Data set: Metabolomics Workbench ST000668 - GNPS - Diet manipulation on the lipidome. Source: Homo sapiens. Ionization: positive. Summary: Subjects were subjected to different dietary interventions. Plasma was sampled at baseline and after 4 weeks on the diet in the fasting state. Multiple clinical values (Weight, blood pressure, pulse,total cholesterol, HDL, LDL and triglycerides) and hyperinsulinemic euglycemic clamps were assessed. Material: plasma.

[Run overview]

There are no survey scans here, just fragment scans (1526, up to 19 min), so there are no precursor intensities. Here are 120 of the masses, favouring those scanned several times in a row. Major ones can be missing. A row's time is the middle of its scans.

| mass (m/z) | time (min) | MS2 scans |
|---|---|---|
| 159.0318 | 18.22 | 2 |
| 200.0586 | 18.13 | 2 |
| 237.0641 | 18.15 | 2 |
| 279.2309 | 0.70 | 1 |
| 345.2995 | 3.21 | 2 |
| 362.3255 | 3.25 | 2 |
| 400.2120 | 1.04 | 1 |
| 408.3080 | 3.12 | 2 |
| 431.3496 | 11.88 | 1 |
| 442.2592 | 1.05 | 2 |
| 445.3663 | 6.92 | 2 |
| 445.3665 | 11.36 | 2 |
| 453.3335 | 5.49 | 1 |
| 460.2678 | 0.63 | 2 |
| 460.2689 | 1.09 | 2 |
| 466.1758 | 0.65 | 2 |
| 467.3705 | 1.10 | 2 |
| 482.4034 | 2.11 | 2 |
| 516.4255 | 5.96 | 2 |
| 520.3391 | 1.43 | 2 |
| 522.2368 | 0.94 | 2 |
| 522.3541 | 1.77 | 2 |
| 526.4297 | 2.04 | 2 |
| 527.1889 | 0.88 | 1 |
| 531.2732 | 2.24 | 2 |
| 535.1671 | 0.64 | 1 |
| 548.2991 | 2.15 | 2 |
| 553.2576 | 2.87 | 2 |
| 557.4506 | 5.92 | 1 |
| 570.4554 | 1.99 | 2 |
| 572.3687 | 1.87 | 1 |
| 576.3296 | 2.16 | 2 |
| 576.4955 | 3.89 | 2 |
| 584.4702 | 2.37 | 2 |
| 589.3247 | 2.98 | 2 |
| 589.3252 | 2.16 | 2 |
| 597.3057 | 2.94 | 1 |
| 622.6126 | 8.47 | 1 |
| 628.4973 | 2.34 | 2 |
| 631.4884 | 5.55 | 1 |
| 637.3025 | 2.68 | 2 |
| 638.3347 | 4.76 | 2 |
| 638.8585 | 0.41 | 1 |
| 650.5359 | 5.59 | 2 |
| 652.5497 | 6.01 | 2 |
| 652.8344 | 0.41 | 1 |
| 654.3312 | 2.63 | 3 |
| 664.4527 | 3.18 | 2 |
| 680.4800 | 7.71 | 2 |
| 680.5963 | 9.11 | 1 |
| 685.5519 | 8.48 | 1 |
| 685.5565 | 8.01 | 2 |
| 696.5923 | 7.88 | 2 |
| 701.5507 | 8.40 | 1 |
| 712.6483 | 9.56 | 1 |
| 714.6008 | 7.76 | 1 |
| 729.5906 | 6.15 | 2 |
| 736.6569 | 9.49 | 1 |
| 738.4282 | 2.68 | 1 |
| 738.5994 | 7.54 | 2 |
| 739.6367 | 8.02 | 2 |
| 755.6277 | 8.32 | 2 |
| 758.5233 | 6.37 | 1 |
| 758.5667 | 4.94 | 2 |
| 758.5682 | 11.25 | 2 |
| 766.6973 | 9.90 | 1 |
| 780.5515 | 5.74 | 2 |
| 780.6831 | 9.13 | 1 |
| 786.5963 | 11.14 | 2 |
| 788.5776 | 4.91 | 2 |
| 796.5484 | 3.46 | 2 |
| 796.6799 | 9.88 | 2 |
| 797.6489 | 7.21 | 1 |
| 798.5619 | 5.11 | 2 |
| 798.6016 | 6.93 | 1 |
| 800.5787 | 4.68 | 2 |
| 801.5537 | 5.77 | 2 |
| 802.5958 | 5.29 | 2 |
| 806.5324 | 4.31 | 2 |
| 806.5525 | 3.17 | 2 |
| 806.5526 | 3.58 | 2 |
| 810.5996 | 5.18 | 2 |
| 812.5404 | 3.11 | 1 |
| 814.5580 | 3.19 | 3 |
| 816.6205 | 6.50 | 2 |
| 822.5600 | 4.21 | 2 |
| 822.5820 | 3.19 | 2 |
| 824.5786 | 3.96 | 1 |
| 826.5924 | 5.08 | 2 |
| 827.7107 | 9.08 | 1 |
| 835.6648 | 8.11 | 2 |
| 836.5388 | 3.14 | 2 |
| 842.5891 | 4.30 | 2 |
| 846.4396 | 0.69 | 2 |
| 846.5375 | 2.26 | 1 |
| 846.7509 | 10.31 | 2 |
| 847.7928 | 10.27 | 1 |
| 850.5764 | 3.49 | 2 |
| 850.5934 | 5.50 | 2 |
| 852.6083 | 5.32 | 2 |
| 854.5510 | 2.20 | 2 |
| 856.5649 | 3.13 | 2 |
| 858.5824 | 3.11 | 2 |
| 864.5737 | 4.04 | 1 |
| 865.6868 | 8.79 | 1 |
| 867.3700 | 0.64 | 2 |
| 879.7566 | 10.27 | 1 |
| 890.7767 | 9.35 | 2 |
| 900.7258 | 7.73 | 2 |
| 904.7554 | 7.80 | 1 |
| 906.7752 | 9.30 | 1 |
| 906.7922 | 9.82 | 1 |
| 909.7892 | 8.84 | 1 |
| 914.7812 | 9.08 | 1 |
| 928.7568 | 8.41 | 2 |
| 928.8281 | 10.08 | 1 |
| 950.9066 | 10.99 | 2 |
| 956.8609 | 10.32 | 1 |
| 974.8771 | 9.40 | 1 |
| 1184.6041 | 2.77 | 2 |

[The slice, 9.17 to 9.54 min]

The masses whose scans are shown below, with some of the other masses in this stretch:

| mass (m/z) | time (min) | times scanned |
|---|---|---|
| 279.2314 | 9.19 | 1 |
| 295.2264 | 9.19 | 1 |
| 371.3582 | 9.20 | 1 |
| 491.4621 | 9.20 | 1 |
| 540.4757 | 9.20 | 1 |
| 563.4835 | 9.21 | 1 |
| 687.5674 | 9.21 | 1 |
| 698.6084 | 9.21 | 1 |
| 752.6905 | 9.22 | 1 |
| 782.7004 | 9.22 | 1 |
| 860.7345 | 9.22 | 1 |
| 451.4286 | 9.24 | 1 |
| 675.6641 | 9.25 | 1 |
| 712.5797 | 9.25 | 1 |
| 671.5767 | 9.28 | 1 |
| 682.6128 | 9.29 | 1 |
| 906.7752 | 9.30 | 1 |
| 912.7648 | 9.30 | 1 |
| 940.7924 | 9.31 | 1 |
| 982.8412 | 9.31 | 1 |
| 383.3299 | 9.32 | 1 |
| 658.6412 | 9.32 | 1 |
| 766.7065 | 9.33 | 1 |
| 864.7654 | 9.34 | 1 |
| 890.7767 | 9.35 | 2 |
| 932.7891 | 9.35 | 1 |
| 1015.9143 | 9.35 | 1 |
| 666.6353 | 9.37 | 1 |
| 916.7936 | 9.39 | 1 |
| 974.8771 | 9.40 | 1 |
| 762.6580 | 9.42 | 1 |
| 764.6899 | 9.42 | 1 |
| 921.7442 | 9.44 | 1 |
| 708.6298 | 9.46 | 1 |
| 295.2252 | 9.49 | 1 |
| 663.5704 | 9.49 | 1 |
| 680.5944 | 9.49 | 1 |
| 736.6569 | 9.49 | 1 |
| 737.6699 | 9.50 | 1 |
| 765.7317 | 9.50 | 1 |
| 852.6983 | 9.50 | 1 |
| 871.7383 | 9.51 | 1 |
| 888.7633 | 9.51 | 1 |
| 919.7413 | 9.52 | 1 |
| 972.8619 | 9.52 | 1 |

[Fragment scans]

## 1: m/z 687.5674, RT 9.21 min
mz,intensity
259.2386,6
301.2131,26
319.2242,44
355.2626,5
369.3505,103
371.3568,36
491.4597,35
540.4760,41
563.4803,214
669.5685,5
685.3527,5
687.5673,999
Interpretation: Tentatively the lipid CE 18:2;O (C45H76O3, [M+Na]+).
Peak assignments: 301.2131 C18H30NaO2+; 687.5673 C45H76NaO3+ precursor

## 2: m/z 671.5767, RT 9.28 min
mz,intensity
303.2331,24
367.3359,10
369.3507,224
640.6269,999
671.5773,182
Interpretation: Ion formula C47H75O2+; adduct and structure open. Some main peaks are unassigned, so the spectrum may be mixed.

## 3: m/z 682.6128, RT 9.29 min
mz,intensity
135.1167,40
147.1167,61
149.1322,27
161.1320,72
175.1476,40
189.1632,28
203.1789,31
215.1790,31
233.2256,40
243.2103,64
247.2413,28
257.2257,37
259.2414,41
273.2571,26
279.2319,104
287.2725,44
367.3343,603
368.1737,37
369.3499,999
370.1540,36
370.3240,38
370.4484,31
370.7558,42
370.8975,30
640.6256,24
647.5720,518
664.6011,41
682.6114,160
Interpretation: Appears at about the same time as scan 1, and together they fit one molecule, C45H76O3, as [M+Na]+ there and [M+NH4]+ here. So this ion is probably C45H80NO3+.
Peak assignments: 147.1167 C11H15+; 161.1320 C12H17+; 243.2103 C18H27+; 259.2414 C19H31+; 279.2319 C18H31O2+; 287.2725 C21H35+; 367.3343 C27H43+; 369.3499 C27H45+; 647.5720 C45H75O2+ (H2O + NH3 lost); 664.6011 C45H78NO2+ (H2O lost); 682.6114 C45H80NO3+ precursor

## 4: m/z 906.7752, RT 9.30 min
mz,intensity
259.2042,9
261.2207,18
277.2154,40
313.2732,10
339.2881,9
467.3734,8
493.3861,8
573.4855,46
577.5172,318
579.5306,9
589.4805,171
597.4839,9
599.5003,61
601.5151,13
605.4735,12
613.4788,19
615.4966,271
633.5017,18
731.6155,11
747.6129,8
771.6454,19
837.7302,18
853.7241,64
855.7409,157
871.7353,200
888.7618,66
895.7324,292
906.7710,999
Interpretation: Ion formula C55H104NO8+; adduct and structure open. Class: Glycerolipids.
Peak assignments: 261.2207 C18H29O+; 277.2154 C18H29O2+; 573.4855 C37H65O4+; 577.5172 C37H69O4+; 589.4805 C37H65O5+; 601.5151 C39H69O4+; 853.7241 C55H97O6+ (2 H2O + NH3 lost); 871.7353 C55H99O7+ (H2O + NH3 lost); 888.7618 C55H102NO7+ (H2O lost); 906.7710 C55H104NO8+ precursor

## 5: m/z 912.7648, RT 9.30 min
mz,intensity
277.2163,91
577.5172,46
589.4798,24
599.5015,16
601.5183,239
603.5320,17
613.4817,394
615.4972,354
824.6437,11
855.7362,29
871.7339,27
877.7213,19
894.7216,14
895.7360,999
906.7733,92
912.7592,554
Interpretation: Ion formula C57H102NO7+; adduct and structure open. Class: Glycerolipids.
Peak assignments: 277.2163 C18H29O2+; 577.5172 C37H69O4+; 601.5183 C39H69O4+; 613.4817 C39H65O5+; 615.4972 C39H67O5+; 895.7360 C57H99O7+ (NH3 lost); 912.7592 C57H102NO7+ precursor

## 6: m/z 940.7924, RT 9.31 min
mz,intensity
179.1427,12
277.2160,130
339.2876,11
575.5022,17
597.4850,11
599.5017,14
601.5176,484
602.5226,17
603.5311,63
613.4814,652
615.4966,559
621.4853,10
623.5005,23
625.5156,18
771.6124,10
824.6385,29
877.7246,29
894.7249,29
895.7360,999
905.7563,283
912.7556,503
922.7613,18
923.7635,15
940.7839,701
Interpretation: Mass differences fit H2O + NH3 to 905.7563, C2H7N to 895.7360.

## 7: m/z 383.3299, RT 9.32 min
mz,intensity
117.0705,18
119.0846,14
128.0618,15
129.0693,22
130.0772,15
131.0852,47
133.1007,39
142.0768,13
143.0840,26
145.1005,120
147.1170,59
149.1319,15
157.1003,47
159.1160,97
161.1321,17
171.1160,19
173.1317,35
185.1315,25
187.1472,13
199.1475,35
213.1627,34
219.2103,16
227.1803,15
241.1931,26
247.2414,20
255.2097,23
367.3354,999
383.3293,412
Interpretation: Ion formula C27H43O+; adduct and structure open.

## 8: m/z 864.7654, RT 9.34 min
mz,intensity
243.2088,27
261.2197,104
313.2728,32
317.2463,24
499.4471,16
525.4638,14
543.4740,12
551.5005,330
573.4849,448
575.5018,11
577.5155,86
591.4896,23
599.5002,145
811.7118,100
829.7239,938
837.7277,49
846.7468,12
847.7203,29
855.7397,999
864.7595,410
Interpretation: Ion formula probably C53H102NO7+.

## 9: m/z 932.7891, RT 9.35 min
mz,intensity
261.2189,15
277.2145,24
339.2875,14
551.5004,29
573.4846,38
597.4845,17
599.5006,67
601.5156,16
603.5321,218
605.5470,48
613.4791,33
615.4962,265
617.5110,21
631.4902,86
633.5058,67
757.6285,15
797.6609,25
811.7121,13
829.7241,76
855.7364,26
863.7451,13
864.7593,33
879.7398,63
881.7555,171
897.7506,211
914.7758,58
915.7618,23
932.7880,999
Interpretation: Ion formula C57H106NO8+; adduct and structure open.
Peak assignments: 277.2145 C18H29O2+; 339.2875 C21H39O3+; 551.5004 C35H67O4+; 573.4846 C37H65O4+; 599.5006 C39H67O4+; 601.5156 C39H69O4+; 603.5321 C39H71O4+; 605.5470 C39H73O4+; 615.4962 C39H67O5+; 617.5110 C39H69O5+; 631.4902 C39H67O6+; 633.5058 C39H69O6+; 757.6285 C48H85O6+ (C9H21NO2 lost); 811.7121 C53H95O5+ (C4H11NO3 lost); 829.7241 C53H97O6+ (C4H9NO2 lost); 855.7364 C55H99O6+ (C2H7NO2 lost); 864.7593 C53H102NO7+ (C4H4O lost); 879.7398 C57H99O6+ (2 H2O + NH3 lost); 897.7506 C57H101O7+ (H2O + NH3 lost); 914.7758 C57H104NO7+ (H2O lost); 915.7618 C57H103O8+ (NH3 lost); 932.7880 C57H106NO8+ precursor

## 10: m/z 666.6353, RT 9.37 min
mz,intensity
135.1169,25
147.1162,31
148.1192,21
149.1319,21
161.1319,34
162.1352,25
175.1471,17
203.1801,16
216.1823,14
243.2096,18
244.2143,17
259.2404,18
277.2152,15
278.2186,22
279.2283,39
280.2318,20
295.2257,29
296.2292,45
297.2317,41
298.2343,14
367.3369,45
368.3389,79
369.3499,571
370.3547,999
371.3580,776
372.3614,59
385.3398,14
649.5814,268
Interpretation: Ion formula probably C42H84NO4+. The call may need more than this one scan. Some main peaks are unassigned, so the spectrum may be mixed.

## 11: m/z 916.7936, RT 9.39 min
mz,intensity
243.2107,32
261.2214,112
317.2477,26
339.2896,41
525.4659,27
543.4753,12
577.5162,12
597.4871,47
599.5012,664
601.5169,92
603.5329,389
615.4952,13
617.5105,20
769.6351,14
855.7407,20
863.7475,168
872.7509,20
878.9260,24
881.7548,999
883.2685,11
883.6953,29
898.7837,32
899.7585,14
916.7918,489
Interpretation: Ion formula probably C57H106NO7+.
Peak assignments: 261.2214 C18H29O+; 339.2896 C21H39O3+; 599.5012 C39H67O4+; 601.5169 C39H69O4+; 603.5329 C39H71O4+; 863.7475 C57H99O5+ (2 H2O + NH3 lost); 881.7548 C57H101O6+ (H2O + NH3 lost); 916.7918 C57H106NO7+ precursor

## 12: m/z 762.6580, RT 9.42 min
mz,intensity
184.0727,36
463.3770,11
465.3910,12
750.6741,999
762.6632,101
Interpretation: Ion formula C47H88NO6+; adduct and structure open. A better scan would help confirm this. Some main peaks are unassigned, so the spectrum may be mixed.

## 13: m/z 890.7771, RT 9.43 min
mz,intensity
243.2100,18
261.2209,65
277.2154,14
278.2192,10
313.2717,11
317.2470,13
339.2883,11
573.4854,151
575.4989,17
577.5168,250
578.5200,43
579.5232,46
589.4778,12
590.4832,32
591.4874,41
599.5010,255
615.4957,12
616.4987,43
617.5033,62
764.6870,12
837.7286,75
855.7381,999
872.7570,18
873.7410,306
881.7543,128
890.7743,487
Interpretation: Ion C55H104NO7+, likely [M+NH4]+ of C55H100O7; structure open.
Peak assignments: 261.2209 C18H29O+; 573.4854 C37H65O4+; 577.5168 C37H69O4+; 837.7286 C55H97O5+ (2 H2O + NH3 lost); 855.7381 C55H99O6+ (H2O + NH3 lost); 890.7743 C55H104NO7+ precursor

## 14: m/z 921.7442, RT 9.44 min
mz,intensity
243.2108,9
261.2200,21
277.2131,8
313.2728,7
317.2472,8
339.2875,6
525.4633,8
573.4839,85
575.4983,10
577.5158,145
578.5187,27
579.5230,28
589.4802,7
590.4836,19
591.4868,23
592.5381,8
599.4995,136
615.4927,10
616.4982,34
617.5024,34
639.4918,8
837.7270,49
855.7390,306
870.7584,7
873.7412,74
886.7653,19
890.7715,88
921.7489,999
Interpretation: Ion formula probably C57H102NaO7+.

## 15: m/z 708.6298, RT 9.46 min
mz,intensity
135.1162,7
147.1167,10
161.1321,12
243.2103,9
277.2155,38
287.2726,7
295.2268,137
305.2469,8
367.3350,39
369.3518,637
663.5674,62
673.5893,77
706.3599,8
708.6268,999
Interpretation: Tentatively CCCCCc1oc(CCCCCCCCC(=O)OC2CCC3(C)C(=CCC4C3CCC3(C)C(C(C)CCCC(C)C)CCC43)C2)c(C)c1C or a related isomer (C47H78O3, [M+NH4]+).
Candidates for C47H78O3 [M+NH4]+, with the chance of each: CCCCCc1oc(CCCCCCCCC(=O)OC2CCC3(C)C(=CCC4C3CCC3(C)C(C(C)CCCC(C)C)CCC43)C2)c(C)c1C (7%); CCCCCCc1cc(C)c(CCCCCCCCC(=O)OC2CCC3(C)C(=CCC4C3CCC3(C)C(C(C)CCCC(C)C)CCC43)C2)o1 (6%); CCCc1oc(CCCCCCCCCCC(=O)OC2CCC3(C)C(=CCC4C3CCC3(C)C(C(C)CCCC(C)C)CCC43)C2)c(C)c1C (4%); not listed (83%)
Peak assignments: 277.2155 C18H29O2+; 295.2268 C18H31O3+; 367.3350 C27H43+; 369.3518 C27H45+; 663.5674 C45H75O3+ (C2H7N lost); 673.5893 C47H77O2+ (H2O + NH3 lost); 708.6268 C47H82NO3+ precursor

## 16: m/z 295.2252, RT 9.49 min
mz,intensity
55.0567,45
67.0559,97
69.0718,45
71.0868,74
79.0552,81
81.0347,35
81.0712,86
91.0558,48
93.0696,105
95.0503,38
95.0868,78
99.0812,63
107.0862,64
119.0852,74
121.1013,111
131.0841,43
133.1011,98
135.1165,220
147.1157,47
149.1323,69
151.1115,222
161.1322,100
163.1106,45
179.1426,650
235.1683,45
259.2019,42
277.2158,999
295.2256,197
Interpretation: [M+H]+ of FA 18:3;O, C18H30O3; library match, given at the level the spectrum supports.
Peak assignments: 93.0696 C7H9+; 99.0812 C6H11O+ (C12H20O2 lost); 107.0862 C8H11+ (C10H20O3 lost); 119.0852 C9H11+ (C9H20O3 lost); 121.1013 C9H13+ (C9H18O3 lost); 133.1011 C10H13+ (C8H18O3 lost); 135.1165 C10H15+ (C8H16O3 lost); 147.1157 C11H15+ (C7H16O3 lost); 149.1323 C11H17+ (C7H14O3 lost); 151.1115 C10H15O+ (C8H16O2 lost); 161.1322 C12H17+ (C6H14O3 lost); 163.1106 C11H15O+ (C7H16O2 lost); 179.1426 C12H19O+ (C6H12O2 lost); 235.1683 C15H23O2+ (C3H8O lost); 277.2158 C18H29O2+ (H2O lost); 295.2256 C18H31O3+ precursor

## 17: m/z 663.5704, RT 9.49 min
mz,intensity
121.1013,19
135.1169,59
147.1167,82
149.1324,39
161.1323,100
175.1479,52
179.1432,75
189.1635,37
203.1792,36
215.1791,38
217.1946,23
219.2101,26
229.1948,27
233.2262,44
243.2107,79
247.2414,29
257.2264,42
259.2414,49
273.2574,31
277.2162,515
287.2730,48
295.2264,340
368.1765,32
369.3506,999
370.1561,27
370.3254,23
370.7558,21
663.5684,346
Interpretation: Ion C45H75O3+, likely [M+H]+ of C45H74O3; structure open.
Candidates for C45H74O3 [M+H]+, with the chance of each: CCCCCc1oc(CCCCCCC(=O)OC2CCC3(C)C(=CCC4C3CCC3(C)C(C(C)CCCC(C)C)CCC43)C2)c(C)c1C (14%); not listed (86%)
Peak assignments: 135.1169 C10H15+; 147.1167 C11H15+; 161.1323 C12H17+; 175.1479 C13H19+; 179.1432 C12H19O+; 233.2262 C17H29+; 243.2107 C18H27+; 257.2264 C19H29+; 259.2414 C19H31+; 277.2162 C18H29O2+; 287.2730 C21H35+; 295.2264 C18H31O3+; 369.3506 C27H45+; 663.5684 C45H75O3+ precursor

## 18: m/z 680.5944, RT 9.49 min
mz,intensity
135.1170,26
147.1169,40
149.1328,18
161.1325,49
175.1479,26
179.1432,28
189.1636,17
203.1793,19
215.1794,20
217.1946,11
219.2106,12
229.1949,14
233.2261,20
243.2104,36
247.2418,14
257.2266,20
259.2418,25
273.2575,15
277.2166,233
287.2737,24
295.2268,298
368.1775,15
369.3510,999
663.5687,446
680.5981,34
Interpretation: Elutes with scan 17, and the two masses fit one molecule, C45H74O3, as [M+H]+ there and [M+NH4]+ here. The ion is then C45H78NO3+.
Candidates for C45H74O3 [M+NH4]+, with the chance of each: CCCCCc1oc(CCCCCCC(=O)OC2CCC3(C)C(=CCC4C3CCC3(C)C(C(C)CCCC(C)C)CCC43)C2)c(C)c1C (14%); CCCc1oc(CCCCCCCCC(=O)OC2CCC3(C)C(=CCC4C3CCC3(C)C(C(C)CCCC(C)C)CCC43)C2)c(C)c1C (10%); not listed (76%)
Peak assignments: 147.1169 C11H15+; 161.1325 C12H17+; 277.2166 C18H29O2+; 295.2268 C18H31O3+; 369.3510 C27H45+; 663.5687 C45H75O3+ (NH3 lost); 680.5981 C45H78NO3+ precursor

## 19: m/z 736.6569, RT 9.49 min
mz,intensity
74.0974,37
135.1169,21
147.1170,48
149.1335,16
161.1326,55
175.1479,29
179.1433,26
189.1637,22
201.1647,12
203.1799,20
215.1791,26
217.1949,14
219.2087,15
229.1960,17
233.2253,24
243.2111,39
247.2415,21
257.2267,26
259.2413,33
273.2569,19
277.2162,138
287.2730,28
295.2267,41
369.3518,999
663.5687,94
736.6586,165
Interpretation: Ion C49H86NO3+, likely [M+NH4]+ of C49H82O3; structure open.
Candidates for C49H82O3 [M+NH4]+, with the chance of each: CCCCCc1oc(CCCCCCCCCCC(=O)OC2CCC3(C)C(=CCC4C3CCC3(C)C(C(C)CCCC(C)C)CCC43)C2)c(C)c1C (24%); CCCc1oc(CCCCCCCCCCCCC(=O)OC2CCC3(C)C(=CCC4C3CCC3(C)C(C(C)CCCC(C)C)CCC43)C2)c(C)c1C (5%); not listed (71%)
Peak assignments: 147.1170 C11H15+; 161.1326 C12H17+; 277.2162 C18H29O2+; 295.2267 C18H31O3+; 369.3518 C27H45+; 663.5687 C45H75O3+ (C4H11N lost); 736.6586 C49H86NO3+ precursor

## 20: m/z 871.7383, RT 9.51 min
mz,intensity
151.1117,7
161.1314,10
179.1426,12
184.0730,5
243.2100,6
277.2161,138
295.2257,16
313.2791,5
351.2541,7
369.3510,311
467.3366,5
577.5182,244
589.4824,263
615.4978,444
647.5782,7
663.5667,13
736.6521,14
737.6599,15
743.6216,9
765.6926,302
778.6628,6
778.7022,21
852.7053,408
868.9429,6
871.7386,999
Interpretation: Ion formula probably C55H99O7+.
Peak assignments: 277.2161 C18H29O2+; 369.3510 C27H45+; 577.5182 C37H69O4+; 589.4824 C37H65O5+; 615.4978 C39H67O5+; 765.6926 C48H93O6+ (C7H6O lost); 871.7386 C55H99O7+ precursor

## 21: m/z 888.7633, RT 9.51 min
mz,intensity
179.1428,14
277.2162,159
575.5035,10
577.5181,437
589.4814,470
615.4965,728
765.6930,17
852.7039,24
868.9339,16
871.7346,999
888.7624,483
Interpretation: Ion C55H102NO7+, likely [M+NH4]+ of C55H98O7; structure open.
Peak assignments: 277.2162 C18H29O2+; 577.5181 C37H69O4+; 589.4814 C37H65O5+; 615.4965 C39H67O5+; 871.7346 C55H99O7+ (NH3 lost); 888.7624 C55H102NO7+ precursor

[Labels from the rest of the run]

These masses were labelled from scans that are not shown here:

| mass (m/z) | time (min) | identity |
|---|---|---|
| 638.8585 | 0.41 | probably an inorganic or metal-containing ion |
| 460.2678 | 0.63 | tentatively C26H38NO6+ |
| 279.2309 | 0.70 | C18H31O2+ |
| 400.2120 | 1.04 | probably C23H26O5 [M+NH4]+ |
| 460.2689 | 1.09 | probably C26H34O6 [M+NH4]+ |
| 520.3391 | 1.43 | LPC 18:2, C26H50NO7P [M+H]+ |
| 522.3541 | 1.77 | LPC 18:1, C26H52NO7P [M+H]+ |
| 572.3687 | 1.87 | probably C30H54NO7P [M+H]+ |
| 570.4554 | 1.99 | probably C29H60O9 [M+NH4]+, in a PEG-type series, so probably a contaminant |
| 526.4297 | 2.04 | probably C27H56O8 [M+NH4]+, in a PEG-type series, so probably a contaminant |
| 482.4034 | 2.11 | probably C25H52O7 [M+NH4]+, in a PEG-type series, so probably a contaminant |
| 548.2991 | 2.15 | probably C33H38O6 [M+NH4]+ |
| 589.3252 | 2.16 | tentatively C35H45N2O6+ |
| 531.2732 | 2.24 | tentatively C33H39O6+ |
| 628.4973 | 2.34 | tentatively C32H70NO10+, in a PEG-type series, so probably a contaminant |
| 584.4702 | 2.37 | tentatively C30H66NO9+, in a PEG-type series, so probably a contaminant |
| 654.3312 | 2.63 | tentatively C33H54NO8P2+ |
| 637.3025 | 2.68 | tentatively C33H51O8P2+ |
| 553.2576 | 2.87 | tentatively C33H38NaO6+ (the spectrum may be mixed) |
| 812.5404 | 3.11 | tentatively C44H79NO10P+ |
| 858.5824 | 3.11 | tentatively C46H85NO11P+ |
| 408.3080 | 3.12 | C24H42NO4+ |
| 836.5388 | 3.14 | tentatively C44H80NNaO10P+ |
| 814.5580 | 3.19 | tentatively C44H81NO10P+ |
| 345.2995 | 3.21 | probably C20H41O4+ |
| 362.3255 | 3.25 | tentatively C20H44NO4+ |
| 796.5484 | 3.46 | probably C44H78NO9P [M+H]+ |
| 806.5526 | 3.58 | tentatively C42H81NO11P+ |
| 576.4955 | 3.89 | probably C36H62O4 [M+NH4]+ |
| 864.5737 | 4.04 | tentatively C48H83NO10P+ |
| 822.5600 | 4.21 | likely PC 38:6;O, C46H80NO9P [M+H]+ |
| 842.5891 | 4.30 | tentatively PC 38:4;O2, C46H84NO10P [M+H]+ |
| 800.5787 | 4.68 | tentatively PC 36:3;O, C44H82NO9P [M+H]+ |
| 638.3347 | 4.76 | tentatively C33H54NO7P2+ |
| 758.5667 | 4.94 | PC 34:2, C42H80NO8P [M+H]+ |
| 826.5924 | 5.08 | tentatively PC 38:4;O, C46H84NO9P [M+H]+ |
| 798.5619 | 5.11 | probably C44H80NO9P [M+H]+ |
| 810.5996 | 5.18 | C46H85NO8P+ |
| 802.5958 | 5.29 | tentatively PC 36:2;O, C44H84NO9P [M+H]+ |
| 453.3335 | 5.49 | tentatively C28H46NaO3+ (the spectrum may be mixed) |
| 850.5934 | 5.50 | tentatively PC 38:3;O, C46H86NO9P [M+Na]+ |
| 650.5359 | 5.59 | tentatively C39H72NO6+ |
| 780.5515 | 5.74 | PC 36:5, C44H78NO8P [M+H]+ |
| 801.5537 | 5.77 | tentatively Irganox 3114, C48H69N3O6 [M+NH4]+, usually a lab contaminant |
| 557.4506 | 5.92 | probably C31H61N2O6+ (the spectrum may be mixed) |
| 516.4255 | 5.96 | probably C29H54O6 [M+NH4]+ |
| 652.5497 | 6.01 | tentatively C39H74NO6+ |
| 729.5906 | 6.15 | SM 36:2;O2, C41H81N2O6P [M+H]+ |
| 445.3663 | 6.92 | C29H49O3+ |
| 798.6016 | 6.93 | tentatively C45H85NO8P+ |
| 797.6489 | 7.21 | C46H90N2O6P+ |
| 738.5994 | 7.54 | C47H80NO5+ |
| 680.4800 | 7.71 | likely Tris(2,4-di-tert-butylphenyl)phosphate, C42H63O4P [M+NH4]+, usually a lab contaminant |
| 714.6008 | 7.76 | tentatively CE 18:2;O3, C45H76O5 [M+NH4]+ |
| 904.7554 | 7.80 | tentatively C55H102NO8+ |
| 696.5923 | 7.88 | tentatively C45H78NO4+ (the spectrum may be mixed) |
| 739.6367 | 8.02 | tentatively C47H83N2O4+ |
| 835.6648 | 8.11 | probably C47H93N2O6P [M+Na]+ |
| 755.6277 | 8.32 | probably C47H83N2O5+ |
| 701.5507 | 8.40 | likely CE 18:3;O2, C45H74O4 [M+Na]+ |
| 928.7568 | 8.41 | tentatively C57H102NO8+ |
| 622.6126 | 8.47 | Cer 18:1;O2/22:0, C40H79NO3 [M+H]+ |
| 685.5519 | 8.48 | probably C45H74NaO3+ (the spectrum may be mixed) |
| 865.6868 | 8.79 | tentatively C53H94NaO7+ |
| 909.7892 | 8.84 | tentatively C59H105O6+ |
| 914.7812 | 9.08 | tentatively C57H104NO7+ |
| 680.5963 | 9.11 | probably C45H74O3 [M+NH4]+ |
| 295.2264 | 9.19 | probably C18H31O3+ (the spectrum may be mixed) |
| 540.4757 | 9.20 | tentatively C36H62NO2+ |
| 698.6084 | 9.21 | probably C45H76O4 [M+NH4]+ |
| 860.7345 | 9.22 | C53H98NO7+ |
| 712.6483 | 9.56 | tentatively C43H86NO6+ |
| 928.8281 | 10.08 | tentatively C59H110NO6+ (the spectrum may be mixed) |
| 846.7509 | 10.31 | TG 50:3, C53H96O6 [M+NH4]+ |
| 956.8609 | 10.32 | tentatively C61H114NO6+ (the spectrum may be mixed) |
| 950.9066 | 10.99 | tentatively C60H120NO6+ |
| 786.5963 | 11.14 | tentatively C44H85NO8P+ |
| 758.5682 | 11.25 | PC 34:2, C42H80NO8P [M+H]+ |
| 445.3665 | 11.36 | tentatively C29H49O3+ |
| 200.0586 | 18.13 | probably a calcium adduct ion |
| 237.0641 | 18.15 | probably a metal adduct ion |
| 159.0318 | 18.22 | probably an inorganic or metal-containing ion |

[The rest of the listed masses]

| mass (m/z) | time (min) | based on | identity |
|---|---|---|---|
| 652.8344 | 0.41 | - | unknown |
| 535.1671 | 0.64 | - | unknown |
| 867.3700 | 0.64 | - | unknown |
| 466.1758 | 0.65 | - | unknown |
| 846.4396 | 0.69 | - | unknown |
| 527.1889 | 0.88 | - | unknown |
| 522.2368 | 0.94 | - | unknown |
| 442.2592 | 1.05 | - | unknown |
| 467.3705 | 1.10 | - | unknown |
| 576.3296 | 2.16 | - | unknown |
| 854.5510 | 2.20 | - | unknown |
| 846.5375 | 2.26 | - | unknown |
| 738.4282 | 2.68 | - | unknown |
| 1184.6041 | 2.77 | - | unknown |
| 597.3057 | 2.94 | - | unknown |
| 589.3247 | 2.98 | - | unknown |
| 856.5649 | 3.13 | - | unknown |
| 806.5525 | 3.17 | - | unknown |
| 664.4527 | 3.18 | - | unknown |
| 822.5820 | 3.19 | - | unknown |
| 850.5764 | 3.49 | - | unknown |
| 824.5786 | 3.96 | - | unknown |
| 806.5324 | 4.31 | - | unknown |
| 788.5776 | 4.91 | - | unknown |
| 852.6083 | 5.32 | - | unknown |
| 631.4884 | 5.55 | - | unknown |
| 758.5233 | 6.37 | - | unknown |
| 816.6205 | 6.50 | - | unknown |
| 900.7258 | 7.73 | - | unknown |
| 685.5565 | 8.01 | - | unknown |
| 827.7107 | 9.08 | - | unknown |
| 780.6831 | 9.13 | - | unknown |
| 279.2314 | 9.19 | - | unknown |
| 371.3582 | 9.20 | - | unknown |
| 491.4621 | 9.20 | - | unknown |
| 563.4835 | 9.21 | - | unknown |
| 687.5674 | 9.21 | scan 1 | tentatively CE 18:2;O, C45H76O3 [M+Na]+ |
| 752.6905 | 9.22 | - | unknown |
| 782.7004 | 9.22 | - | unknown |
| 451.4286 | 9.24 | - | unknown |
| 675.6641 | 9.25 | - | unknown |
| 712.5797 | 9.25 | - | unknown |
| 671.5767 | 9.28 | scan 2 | probably C47H75O2+ (the spectrum may be mixed) |
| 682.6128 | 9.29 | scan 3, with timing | probably [M+NH4]+ of the molecule that gives 687.5674 (tentatively CE 18:2;O) |
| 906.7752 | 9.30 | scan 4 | C55H104NO8+ |
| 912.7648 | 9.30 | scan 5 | C57H102NO7+ |
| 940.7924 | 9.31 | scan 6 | unknown |
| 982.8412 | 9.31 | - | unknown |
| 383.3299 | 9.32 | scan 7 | probably C27H43O+ |
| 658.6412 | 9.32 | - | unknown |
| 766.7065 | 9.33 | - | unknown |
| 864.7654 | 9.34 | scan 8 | tentatively C53H102NO7+ |
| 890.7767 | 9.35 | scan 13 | probably C55H100O7 [M+NH4]+ |
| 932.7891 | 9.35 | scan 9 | C57H106NO8+ |
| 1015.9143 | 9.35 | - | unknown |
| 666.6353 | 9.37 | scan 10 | tentatively C42H84NO4+ (the spectrum may be mixed) |
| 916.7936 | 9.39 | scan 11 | tentatively C57H106NO7+ |
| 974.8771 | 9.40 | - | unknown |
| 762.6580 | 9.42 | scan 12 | probably C47H88NO6+ (the spectrum may be mixed) |
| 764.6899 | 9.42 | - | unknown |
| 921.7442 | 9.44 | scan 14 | tentatively C57H102NaO7+ |
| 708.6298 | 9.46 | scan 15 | tentatively CCCCCc1oc(CCCCCCCCC(=O)OC2CCC3(C)C(=CCC4C3CCC3(C)C(C(C)CCCC(C)C)CCC43)C2)c(C)c1C or an isomer, C47H78O3 [M+NH4]+ |
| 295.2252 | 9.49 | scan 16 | putatively FA 18:3;O, C18H30O3 [M+H]+ |
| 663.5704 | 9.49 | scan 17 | probably C45H74O3 [M+H]+ |
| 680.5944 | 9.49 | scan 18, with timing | probably [M+NH4]+ of the molecule that gives 663.5704 (C45H74O3) |
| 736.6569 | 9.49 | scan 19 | probably C49H82O3 [M+NH4]+ |
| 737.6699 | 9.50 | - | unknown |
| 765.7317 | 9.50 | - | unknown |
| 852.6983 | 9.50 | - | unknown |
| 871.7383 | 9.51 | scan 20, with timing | probably [M+H]+ of the molecule that gives 888.7633 (C55H98O7) |
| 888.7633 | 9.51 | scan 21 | probably C55H98O7 [M+NH4]+ |
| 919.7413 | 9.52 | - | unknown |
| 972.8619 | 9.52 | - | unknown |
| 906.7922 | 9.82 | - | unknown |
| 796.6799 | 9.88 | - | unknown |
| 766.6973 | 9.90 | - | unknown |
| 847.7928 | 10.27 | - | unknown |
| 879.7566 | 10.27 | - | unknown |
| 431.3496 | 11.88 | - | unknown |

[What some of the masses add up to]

- At 9.21 min, 2 masses probably come from one molecule, tentatively CE 18:2;O (C45H76O3): 687.5674 [M+Na]+ and 682.6128 [M+NH4]+.
- At 9.49 min, 2 masses probably come from one molecule, C45H74O3: 663.5704 [M+H]+ and 680.5944 [M+NH4]+.
- At 9.51 min, 2 masses probably come from one molecule, C55H98O7: 888.7633 [M+NH4]+ and 871.7383 [M+H]+.